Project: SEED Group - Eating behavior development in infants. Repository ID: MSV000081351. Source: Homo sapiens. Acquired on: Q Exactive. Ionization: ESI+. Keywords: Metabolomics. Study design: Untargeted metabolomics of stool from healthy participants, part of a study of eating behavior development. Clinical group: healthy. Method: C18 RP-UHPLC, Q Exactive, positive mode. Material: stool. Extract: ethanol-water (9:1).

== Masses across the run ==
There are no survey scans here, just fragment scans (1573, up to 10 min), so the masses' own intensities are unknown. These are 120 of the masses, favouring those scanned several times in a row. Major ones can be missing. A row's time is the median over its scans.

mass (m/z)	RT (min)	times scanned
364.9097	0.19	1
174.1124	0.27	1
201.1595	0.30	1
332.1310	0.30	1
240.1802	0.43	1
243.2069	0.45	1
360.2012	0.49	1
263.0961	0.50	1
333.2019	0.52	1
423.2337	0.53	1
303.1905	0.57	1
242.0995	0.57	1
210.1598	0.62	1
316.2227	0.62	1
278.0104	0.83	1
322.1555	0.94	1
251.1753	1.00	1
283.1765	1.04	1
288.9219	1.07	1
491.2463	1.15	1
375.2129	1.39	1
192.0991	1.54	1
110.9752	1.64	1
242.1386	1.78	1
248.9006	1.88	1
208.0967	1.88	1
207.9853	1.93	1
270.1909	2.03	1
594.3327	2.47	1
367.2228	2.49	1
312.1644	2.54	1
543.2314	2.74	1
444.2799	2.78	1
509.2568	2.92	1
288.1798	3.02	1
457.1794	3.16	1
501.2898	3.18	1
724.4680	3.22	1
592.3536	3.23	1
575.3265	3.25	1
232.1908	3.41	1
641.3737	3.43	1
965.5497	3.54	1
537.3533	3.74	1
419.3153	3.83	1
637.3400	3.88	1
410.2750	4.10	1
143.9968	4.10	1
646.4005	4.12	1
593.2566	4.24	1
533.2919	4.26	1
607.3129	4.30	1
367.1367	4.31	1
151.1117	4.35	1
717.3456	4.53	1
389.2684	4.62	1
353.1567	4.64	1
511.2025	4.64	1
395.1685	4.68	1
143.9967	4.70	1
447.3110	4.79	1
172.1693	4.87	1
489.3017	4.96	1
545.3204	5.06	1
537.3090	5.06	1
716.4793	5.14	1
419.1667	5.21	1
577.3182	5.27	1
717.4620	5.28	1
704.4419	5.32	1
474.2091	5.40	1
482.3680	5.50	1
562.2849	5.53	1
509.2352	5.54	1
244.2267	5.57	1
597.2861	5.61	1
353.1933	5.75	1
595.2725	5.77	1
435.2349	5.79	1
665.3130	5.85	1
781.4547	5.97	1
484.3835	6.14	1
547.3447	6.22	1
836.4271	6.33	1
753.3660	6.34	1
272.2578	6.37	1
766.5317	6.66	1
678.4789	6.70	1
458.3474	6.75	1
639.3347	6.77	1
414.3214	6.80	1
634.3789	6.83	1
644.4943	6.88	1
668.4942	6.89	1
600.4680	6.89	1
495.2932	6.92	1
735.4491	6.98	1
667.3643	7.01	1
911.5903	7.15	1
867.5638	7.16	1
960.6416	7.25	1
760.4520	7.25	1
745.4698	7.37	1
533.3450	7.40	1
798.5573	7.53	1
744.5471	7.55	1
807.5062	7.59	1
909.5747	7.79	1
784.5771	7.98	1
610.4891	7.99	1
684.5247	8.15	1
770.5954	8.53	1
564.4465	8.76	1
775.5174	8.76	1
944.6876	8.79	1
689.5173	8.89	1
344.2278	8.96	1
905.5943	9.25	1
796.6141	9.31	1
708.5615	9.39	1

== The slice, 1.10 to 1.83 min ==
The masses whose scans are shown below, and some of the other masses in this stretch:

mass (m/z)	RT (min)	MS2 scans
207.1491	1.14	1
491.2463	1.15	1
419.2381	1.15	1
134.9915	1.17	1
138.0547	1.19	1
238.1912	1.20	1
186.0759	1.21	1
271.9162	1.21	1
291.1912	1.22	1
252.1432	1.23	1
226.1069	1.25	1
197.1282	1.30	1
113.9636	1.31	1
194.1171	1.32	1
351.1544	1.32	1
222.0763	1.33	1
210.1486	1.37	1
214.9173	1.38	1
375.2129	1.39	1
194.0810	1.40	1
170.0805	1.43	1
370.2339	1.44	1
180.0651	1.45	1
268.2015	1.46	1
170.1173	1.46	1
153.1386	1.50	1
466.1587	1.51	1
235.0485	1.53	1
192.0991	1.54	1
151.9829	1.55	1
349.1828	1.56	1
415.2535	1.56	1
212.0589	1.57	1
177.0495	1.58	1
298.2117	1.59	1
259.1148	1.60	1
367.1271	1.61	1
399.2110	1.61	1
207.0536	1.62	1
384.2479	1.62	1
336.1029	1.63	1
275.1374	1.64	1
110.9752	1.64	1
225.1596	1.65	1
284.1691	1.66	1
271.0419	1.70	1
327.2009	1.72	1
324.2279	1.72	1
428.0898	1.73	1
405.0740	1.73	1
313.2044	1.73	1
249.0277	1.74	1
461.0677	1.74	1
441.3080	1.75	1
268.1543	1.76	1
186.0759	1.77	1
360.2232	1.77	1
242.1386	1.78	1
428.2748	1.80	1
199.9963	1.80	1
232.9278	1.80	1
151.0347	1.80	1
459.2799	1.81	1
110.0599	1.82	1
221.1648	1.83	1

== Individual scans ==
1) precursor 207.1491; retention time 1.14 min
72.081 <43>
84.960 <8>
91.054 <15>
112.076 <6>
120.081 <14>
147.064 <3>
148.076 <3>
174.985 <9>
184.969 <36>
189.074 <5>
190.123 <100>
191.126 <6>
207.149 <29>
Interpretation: Likely formula C12H18N2O ([M+H]+, ion C12H19N2O+). Confidence 0.96. Class: Benzene and substituted derivatives.
Assigned peaks: 207.149: C12H19N2O+ precursor; 190.123: C12H16NO+; 120.081: C8H10N+; 112.076: C6H10NO+; 91.054: C7H7+; 72.081: C4H10N+
Possible structures for C12H18N2O [M+H]+ (probability): N-(4-aminobutyl)-2-phenylacetamide, NCCCCNC(=O)Cc1ccccc1 (in silico): 19%; other: 81%

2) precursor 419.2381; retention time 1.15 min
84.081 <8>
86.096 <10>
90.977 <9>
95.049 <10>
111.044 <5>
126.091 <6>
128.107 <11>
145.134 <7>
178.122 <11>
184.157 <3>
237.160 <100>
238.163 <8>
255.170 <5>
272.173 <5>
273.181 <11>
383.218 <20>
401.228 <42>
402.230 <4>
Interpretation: Likely formula C19H34N2O8 ([M+H]+, ion C19H35N2O8+). Confidence 0.78.
Assigned peaks: 401.228: C19H33N2O7+; 383.218: C19H31N2O6+; 273.181: C13H25N2O4+; 255.170: C13H23N2O3+; 237.160: C13H21N2O2+; 178.122: C11H16NO+; 145.134: C7H17N2O+; 128.107: C7H14NO+; 126.091: C7H12NO+; 111.044: C6H7O2+; 95.049: C6H7O+; 86.096: C5H12N+; 84.081: C5H10N+

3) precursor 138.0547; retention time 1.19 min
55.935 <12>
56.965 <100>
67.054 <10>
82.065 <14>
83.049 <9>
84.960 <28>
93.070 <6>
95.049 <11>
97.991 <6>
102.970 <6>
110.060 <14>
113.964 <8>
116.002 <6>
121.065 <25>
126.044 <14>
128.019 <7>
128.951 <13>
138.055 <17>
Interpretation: Best ion formula, uncertain: C7H8NO2+. A better scan would help confirm this. Much of the strong signal is not assigned to this ion.

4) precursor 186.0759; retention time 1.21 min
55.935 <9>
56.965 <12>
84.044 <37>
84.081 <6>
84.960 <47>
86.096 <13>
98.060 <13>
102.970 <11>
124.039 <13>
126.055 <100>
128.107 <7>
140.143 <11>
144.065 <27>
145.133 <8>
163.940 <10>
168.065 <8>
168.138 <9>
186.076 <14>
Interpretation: Ion formula C8H12NO4+; adduct and structure open. Confidence 1.00.
Assigned peaks: 186.076: C8H12NO4+ precursor; 168.065: C8H10NO3+; 144.065: C6H10NO3+; 126.055: C6H8NO2+; 124.039: C6H6NO2+; 98.060: C5H8NO+; 86.096: C5H12N+; 84.081: C5H10N+; 84.044: C4H6NO+
Possible structures for C8H13NO5 [M+H-H2O]+ (probability): CC(=O)NC1C2OCC(O2)C(O)C1O: 17%; other: 83%

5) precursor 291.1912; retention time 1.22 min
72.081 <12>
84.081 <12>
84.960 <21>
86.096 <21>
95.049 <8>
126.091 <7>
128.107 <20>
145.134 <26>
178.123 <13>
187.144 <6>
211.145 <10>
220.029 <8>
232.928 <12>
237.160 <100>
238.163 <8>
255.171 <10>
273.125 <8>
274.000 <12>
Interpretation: Likely formula C13H26N2O5 ([M+H]+, ion C13H27N2O5+). Confidence 0.90.
Assigned peaks: 255.171: C13H23N2O3+; 237.160: C13H21N2O2+; 211.145: C11H19N2O2+; 187.144: C9H19N2O2+; 178.123: C11H16NO+; 145.134: C7H17N2O+; 128.107: C7H14NO+; 126.091: C7H12NO+; 95.049: C6H7O+; 86.096: C5H12N+; 84.081: C5H10N+; 72.081: C4H10N+

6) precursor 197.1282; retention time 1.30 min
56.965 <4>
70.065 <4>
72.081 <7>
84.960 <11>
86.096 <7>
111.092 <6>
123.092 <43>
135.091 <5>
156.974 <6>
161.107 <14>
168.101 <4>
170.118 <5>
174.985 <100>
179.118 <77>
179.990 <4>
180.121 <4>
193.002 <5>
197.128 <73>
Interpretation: Likely formula C10H16N2O2 ([M+H]+, ion C10H17N2O2+). Confidence 0.82.
Assigned peaks: 197.128: C10H17N2O2+ precursor; 179.118: C10H15N2O+; 170.118: C9H16NO2+; 168.101: C9H14NO2+; 161.107: C10H13N2+; 135.091: C8H11N2+; 123.092: C7H11N2+; 111.092: C6H11N2+; 86.096: C5H12N+; 72.081: C4H10N+; 70.065: C4H8N+

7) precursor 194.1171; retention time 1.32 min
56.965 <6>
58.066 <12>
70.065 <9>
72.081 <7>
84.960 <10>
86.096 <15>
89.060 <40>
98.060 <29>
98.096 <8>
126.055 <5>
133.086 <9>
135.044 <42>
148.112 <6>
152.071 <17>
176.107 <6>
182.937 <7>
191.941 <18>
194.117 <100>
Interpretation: Ion formula C11H16NO2+; adduct and structure open. Confidence 0.99.
Assigned peaks: 194.117: C11H16NO2+ precursor; 176.107: C11H14NO+; 152.071: C8H10NO2+; 148.112: C10H14N+; 135.044: C8H7O2+; 126.055: C6H8NO2+; 98.096: C6H12N+; 98.060: C5H8NO+; 86.096: C5H12N+; 72.081: C4H10N+; 70.065: C4H8N+; 58.066: C3H8N+
Possible structures for C11H16NO2 [M]+ (probability): C[N+](C)(C)CC(=O)c1ccc(O)cc1 (in silico): 6%; (4-carboxyphenyl)methyl-trimethylazanium, C[N+](C)(C)Cc1ccc(C(=O)O)cc1: 4%; other: 90%

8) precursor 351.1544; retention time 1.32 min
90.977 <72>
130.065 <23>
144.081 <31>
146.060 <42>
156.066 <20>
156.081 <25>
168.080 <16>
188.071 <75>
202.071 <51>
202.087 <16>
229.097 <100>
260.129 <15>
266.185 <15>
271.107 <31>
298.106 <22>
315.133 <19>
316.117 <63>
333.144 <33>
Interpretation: Likely formula C17H22N2O6 ([M+H]+, ion C17H23N2O6+). Confidence 0.99.
Assigned peaks: 333.144: C17H21N2O5+; 316.117: C17H18NO5+; 315.133: C17H19N2O4+; 298.106: C17H16NO4+; 271.107: C15H15N2O3+; 260.129: C15H18NO3+; 229.097: C13H13N2O2+; 202.087: C12H12NO2+; 202.071: C8H12NO5+; 188.071: C11H10NO2+; 168.080: C12H10N+; 156.081: C11H10N+; 156.066: C7H10NO3+; 146.060: C9H8NO+; 144.081: C10H10N+; 130.065: C9H8N+

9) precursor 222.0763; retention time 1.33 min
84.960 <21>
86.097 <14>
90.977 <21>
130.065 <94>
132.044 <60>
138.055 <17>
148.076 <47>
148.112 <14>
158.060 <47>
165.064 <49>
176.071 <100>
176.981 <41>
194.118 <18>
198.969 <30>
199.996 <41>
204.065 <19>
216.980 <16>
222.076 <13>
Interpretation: Likely formula C11H11NO4 ([M+H]+, ion C11H12NO4+). Confidence 0.98.
Assigned peaks: 222.076: C11H12NO4+ precursor; 204.065: C11H10NO3+; 176.071: C10H10NO2+; 158.060: C10H8NO+; 148.076: C9H10NO+; 138.055: C7H8NO2+; 132.044: C8H6NO+; 130.065: C9H8N+

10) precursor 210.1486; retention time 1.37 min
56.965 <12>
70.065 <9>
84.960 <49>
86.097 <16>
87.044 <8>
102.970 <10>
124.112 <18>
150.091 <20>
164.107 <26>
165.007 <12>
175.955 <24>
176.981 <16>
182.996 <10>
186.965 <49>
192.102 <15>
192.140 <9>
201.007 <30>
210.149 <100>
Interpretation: Best ion formula, uncertain: C12H20NO2+.

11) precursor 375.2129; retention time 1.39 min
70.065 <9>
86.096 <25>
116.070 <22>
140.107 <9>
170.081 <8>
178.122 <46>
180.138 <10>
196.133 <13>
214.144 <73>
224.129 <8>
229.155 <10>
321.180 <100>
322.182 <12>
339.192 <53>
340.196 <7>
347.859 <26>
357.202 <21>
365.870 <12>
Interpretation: Likely formula C17H30N2O7 ([M+H]+, ion C17H31N2O7+). Confidence 0.96. Class: Carboxylic acids and derivatives.
Assigned peaks: 357.202: C17H29N2O6+; 339.192: C17H27N2O5+; 321.180: C17H25N2O4+; 229.155: C11H21N2O3+; 224.129: C12H18NO3+; 214.144: C11H20NO3+; 196.133: C11H18NO2+; 180.138: C11H18NO+; 178.122: C11H16NO+; 170.081: C8H12NO3+; 140.107: C8H14NO+; 116.070: C5H10NO2+; 86.096: C5H12N+; 70.065: C4H8N+

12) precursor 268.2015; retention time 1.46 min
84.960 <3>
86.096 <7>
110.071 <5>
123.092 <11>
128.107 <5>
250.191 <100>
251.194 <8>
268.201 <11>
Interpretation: Best ion formula, uncertain: C14H26N3O2+. Confidence 0.81.
Assigned peaks: 268.201: C14H26N3O2+ precursor; 250.191: C14H24N3O+; 128.107: C7H14NO+; 123.092: C7H11N2+; 110.071: C5H8N3+; 86.096: C5H12N+

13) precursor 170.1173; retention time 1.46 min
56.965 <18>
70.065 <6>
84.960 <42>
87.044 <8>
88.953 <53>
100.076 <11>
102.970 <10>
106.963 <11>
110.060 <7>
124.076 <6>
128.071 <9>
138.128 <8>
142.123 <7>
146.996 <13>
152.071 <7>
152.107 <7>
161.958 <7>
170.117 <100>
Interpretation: Best ion formula, uncertain: C9H16NO2+.

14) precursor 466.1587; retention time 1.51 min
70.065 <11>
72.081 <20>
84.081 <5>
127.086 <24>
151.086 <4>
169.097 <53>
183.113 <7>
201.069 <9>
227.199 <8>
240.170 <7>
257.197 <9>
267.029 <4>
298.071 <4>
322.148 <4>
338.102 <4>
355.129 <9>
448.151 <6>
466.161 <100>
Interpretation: Fragments with one fitting formula: 169.097 C8H13N2O2+, 151.086 C8H11N2O+, 127.086 C6H11N2O+, 84.081 C5H10N+, 72.081 C4H10N+, 70.065 C4H8N+.

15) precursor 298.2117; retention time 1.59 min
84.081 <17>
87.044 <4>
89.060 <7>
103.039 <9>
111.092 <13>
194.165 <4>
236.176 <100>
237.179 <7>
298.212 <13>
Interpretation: Ranked ion formulas (unconfirmed): C15H28N3O3+ 0.66. The first would be C15H27N3O3 as [M+H]+. Assuming C15H28N3O3+: peaks explained: 236.176 C13H22N3O+, 194.165 C11H20N3+, 111.092 C6H11N2+, 103.039 C4H7O3+, 87.044 C4H7O2+, 84.081 C5H10N+.

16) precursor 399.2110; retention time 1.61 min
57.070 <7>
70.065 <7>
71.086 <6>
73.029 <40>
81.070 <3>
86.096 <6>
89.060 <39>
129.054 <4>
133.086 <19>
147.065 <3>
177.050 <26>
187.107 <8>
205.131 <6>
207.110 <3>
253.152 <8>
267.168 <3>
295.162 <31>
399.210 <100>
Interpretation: Fragments with one fitting formula: 129.054 C6H9O3+, 89.060 C4H9O2+, 86.096 C5H12N+, 81.070 C6H9+, 73.029 C3H5O2+, 71.086 C5H11+, 70.065 C4H8N+, 57.070 C4H9+.

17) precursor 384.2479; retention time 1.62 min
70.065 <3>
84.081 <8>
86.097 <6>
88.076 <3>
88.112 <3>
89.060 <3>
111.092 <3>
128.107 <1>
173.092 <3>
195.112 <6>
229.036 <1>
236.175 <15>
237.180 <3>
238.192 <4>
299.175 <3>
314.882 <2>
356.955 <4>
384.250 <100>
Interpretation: Ranked ion formulas (unconfirmed): C19H34N3O5+ 0.27. Fragments with one fitting formula: 173.092 C7H13N2O3+, 128.107 C7H14NO+, 111.092 C6H11N2+, 89.060 C4H9O2+, 88.112 C5H14N+, 88.076 C4H10NO+, 86.097 C5H12N+, 84.081 C5H10N+, 70.065 C4H8N+.

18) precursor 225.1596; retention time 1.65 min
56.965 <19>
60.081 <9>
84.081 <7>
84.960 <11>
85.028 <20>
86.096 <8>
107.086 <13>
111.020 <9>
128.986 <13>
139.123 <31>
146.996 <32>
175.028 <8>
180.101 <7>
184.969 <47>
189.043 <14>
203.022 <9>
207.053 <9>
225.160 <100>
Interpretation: Ion formula C12H21N2O2+; adduct and structure open. A better scan would help confirm this.

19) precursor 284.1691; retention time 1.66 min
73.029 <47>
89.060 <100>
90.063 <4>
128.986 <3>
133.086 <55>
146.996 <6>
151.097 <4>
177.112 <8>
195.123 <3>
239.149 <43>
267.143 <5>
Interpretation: Likely formula C11H22O7 ([M+NH4]+, ion C11H26NO7+). Confidence 0.93. Class: Carboxylic acids and derivatives.
Assigned peaks: 267.143: C11H23O7+; 239.149: C10H23O6+; 177.112: C8H17O4+; 151.097: C6H15O4+; 89.060: C4H9O2+; 73.029: C3H5O2+
Possible structures for C11H22O7 [M+NH4]+ (probability): O=COCCOCCOCCOCCOCCO (in silico): 21%; other: 79%

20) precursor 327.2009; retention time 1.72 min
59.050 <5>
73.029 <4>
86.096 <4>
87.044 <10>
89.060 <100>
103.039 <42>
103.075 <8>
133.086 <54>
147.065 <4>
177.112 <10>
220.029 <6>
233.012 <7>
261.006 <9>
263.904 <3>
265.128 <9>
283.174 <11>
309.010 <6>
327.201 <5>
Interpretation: [M+H]+ of C14H30O8: heptaethylene glycol, OCCOCCOCCOCCOCCOCCOCCO. Confidence 0.92. Class: Organooxygen compounds.
Assigned peaks: 327.201: C14H31O8+ precursor; 283.174: C12H27O7+; 265.128: C11H21O7+; 177.112: C8H17O4+ from *CCOCCOCCOCCO; 103.075: C5H11O2+; 103.039: C4H7O3+; 89.060: C4H9O2+ from *CCOCCO; 87.044: C4H7O2+; 59.050: C3H7O+
Possible structures for C14H30O8 [M+H]+ (probability): heptaethylene glycol, OCCOCCOCCOCCOCCOCCOCCO: 92%; other: 8%

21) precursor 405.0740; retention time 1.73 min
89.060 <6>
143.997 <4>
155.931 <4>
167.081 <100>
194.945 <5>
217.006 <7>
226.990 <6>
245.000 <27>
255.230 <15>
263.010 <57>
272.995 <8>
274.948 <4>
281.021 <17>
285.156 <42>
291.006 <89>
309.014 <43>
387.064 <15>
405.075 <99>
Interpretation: Ranked ion formulas (unconfirmed): C10H21N4O9S2+ 0.23; C13H18ClN6O5S+ 0.12. Mass differences fit H2O to 387.064. Fragments with one fitting formula: 167.081 C8H11N2O2+, 89.060 C4H9O2+.

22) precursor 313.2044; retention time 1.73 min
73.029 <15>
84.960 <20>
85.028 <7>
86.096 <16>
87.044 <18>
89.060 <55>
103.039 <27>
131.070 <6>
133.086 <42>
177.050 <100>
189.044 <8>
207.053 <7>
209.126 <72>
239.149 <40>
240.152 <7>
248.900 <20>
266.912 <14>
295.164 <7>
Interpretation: Fragments with one fitting formula: 103.039 C4H7O3+, 89.060 C4H9O2+, 87.044 C4H7O2+, 86.096 C5H12N+, 85.028 C4H5O2+, 73.029 C3H5O2+.

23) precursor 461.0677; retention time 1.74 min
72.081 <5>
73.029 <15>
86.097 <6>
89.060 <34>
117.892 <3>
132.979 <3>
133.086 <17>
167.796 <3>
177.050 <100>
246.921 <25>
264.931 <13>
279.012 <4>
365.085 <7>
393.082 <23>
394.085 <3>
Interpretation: Fragments with one fitting formula: 89.060 C4H9O2+, 86.097 C5H12N+, 73.029 C3H5O2+, 72.081 C4H10N+.

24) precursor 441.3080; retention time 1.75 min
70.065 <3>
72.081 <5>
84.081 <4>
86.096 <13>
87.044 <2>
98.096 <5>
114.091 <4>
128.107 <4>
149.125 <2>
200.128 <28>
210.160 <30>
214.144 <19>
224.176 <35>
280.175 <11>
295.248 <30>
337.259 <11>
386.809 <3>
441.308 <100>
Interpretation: Fragments with one fitting formula: 128.107 C7H14NO+, 114.091 C6H12NO+, 98.096 C6H12N+, 87.044 C4H7O2+, 86.096 C5H12N+, 84.081 C5H10N+, 72.081 C4H10N+, 70.065 C4H8N+.

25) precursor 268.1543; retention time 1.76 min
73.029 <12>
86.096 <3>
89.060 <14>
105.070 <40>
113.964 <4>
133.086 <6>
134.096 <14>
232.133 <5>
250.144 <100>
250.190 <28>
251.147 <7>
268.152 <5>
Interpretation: Ion formula C14H22NO4+; adduct and structure open. Confidence 1.00.
Assigned peaks: 268.152: C14H22NO4+ precursor; 250.144: C14H20NO3+; 232.133: C14H18NO2+; 134.096: C9H12N+; 105.070: C8H9+; 73.029: C3H5O2+

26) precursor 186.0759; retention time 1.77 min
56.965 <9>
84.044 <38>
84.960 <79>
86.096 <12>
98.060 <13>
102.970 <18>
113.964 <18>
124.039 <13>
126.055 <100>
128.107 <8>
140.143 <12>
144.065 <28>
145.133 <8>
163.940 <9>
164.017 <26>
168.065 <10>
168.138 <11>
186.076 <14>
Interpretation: Ion formula C8H12NO4+; adduct and structure open. Confidence 1.00.
Assigned peaks: 186.076: C8H12NO4+ precursor; 168.065: C8H10NO3+; 144.065: C6H10NO3+; 126.055: C6H8NO2+; 124.039: C6H6NO2+; 98.060: C5H8NO+; 86.096: C5H12N+; 84.044: C4H6NO+
Possible structures for C8H13NO5 [M+H-H2O]+ (probability): CC(=O)NC1C2OCC(O2)C(O)C1O: 17%; other: 83%

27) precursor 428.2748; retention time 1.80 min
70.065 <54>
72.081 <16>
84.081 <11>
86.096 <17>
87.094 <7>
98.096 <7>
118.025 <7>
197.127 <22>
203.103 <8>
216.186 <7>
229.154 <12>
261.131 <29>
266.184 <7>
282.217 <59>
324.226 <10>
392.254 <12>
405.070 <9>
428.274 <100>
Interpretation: Mass differences fit 2 H2O to 392.254, C6H10O4 to 282.217. Fragments with one fitting formula: 98.096 C6H12N+, 86.096 C5H12N+, 84.081 C5H10N+, 72.081 C4H10N+, 70.065 C4H8N+.

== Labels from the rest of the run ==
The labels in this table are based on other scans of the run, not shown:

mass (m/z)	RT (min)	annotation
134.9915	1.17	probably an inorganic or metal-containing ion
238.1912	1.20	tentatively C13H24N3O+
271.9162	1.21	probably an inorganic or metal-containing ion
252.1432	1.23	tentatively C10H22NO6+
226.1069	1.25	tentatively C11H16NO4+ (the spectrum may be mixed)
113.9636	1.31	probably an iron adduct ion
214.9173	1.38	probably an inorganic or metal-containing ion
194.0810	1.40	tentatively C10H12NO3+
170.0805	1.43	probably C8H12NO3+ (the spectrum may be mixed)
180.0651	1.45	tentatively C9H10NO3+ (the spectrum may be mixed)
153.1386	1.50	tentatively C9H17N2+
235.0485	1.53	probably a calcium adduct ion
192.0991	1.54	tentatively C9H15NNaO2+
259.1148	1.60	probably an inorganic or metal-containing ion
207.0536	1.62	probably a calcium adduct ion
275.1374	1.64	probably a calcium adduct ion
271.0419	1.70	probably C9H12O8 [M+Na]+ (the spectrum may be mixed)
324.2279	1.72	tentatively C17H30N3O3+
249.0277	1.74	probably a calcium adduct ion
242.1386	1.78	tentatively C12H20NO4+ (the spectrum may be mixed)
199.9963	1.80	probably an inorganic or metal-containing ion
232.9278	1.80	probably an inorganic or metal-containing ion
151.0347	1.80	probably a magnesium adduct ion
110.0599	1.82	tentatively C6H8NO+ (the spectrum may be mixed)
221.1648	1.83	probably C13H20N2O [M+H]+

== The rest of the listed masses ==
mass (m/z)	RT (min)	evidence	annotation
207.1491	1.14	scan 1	probably C12H18N2O [M+H]+
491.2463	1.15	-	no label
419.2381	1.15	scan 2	probably C19H34N2O8 [M+H]+
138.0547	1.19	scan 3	tentatively C7H8NO2+ (the spectrum may be mixed)
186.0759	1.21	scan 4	C8H12NO4+
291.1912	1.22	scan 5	probably C13H26N2O5 [M+H]+
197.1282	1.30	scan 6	probably C10H16N2O2 [M+H]+
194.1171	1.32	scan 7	C11H16NO2+
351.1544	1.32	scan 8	probably C17H22N2O6 [M+H]+
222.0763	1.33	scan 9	probably C11H11NO4 [M+H]+
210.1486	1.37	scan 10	tentatively C12H20NO2+
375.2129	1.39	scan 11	probably C17H30N2O7 [M+H]+
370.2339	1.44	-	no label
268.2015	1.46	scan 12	tentatively C14H26N3O2+
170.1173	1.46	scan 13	tentatively C9H16NO2+
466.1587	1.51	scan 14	no label
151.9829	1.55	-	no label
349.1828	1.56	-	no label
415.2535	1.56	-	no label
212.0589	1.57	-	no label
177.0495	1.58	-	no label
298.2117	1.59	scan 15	no label
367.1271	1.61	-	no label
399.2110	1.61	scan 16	no label
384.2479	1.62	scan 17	no label
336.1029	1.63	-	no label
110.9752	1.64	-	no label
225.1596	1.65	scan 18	probably C12H21N2O2+
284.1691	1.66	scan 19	probably C11H22O7 [M+NH4]+
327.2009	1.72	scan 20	heptaethylene glycol, C14H30O8 [M+H]+, usually a lab contaminant
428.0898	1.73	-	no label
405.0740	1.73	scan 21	no label
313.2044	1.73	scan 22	no label
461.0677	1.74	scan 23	no label
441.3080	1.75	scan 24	no label
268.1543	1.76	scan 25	C14H22NO4+
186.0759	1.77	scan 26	C8H12NO4+
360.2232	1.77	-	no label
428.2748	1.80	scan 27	no label
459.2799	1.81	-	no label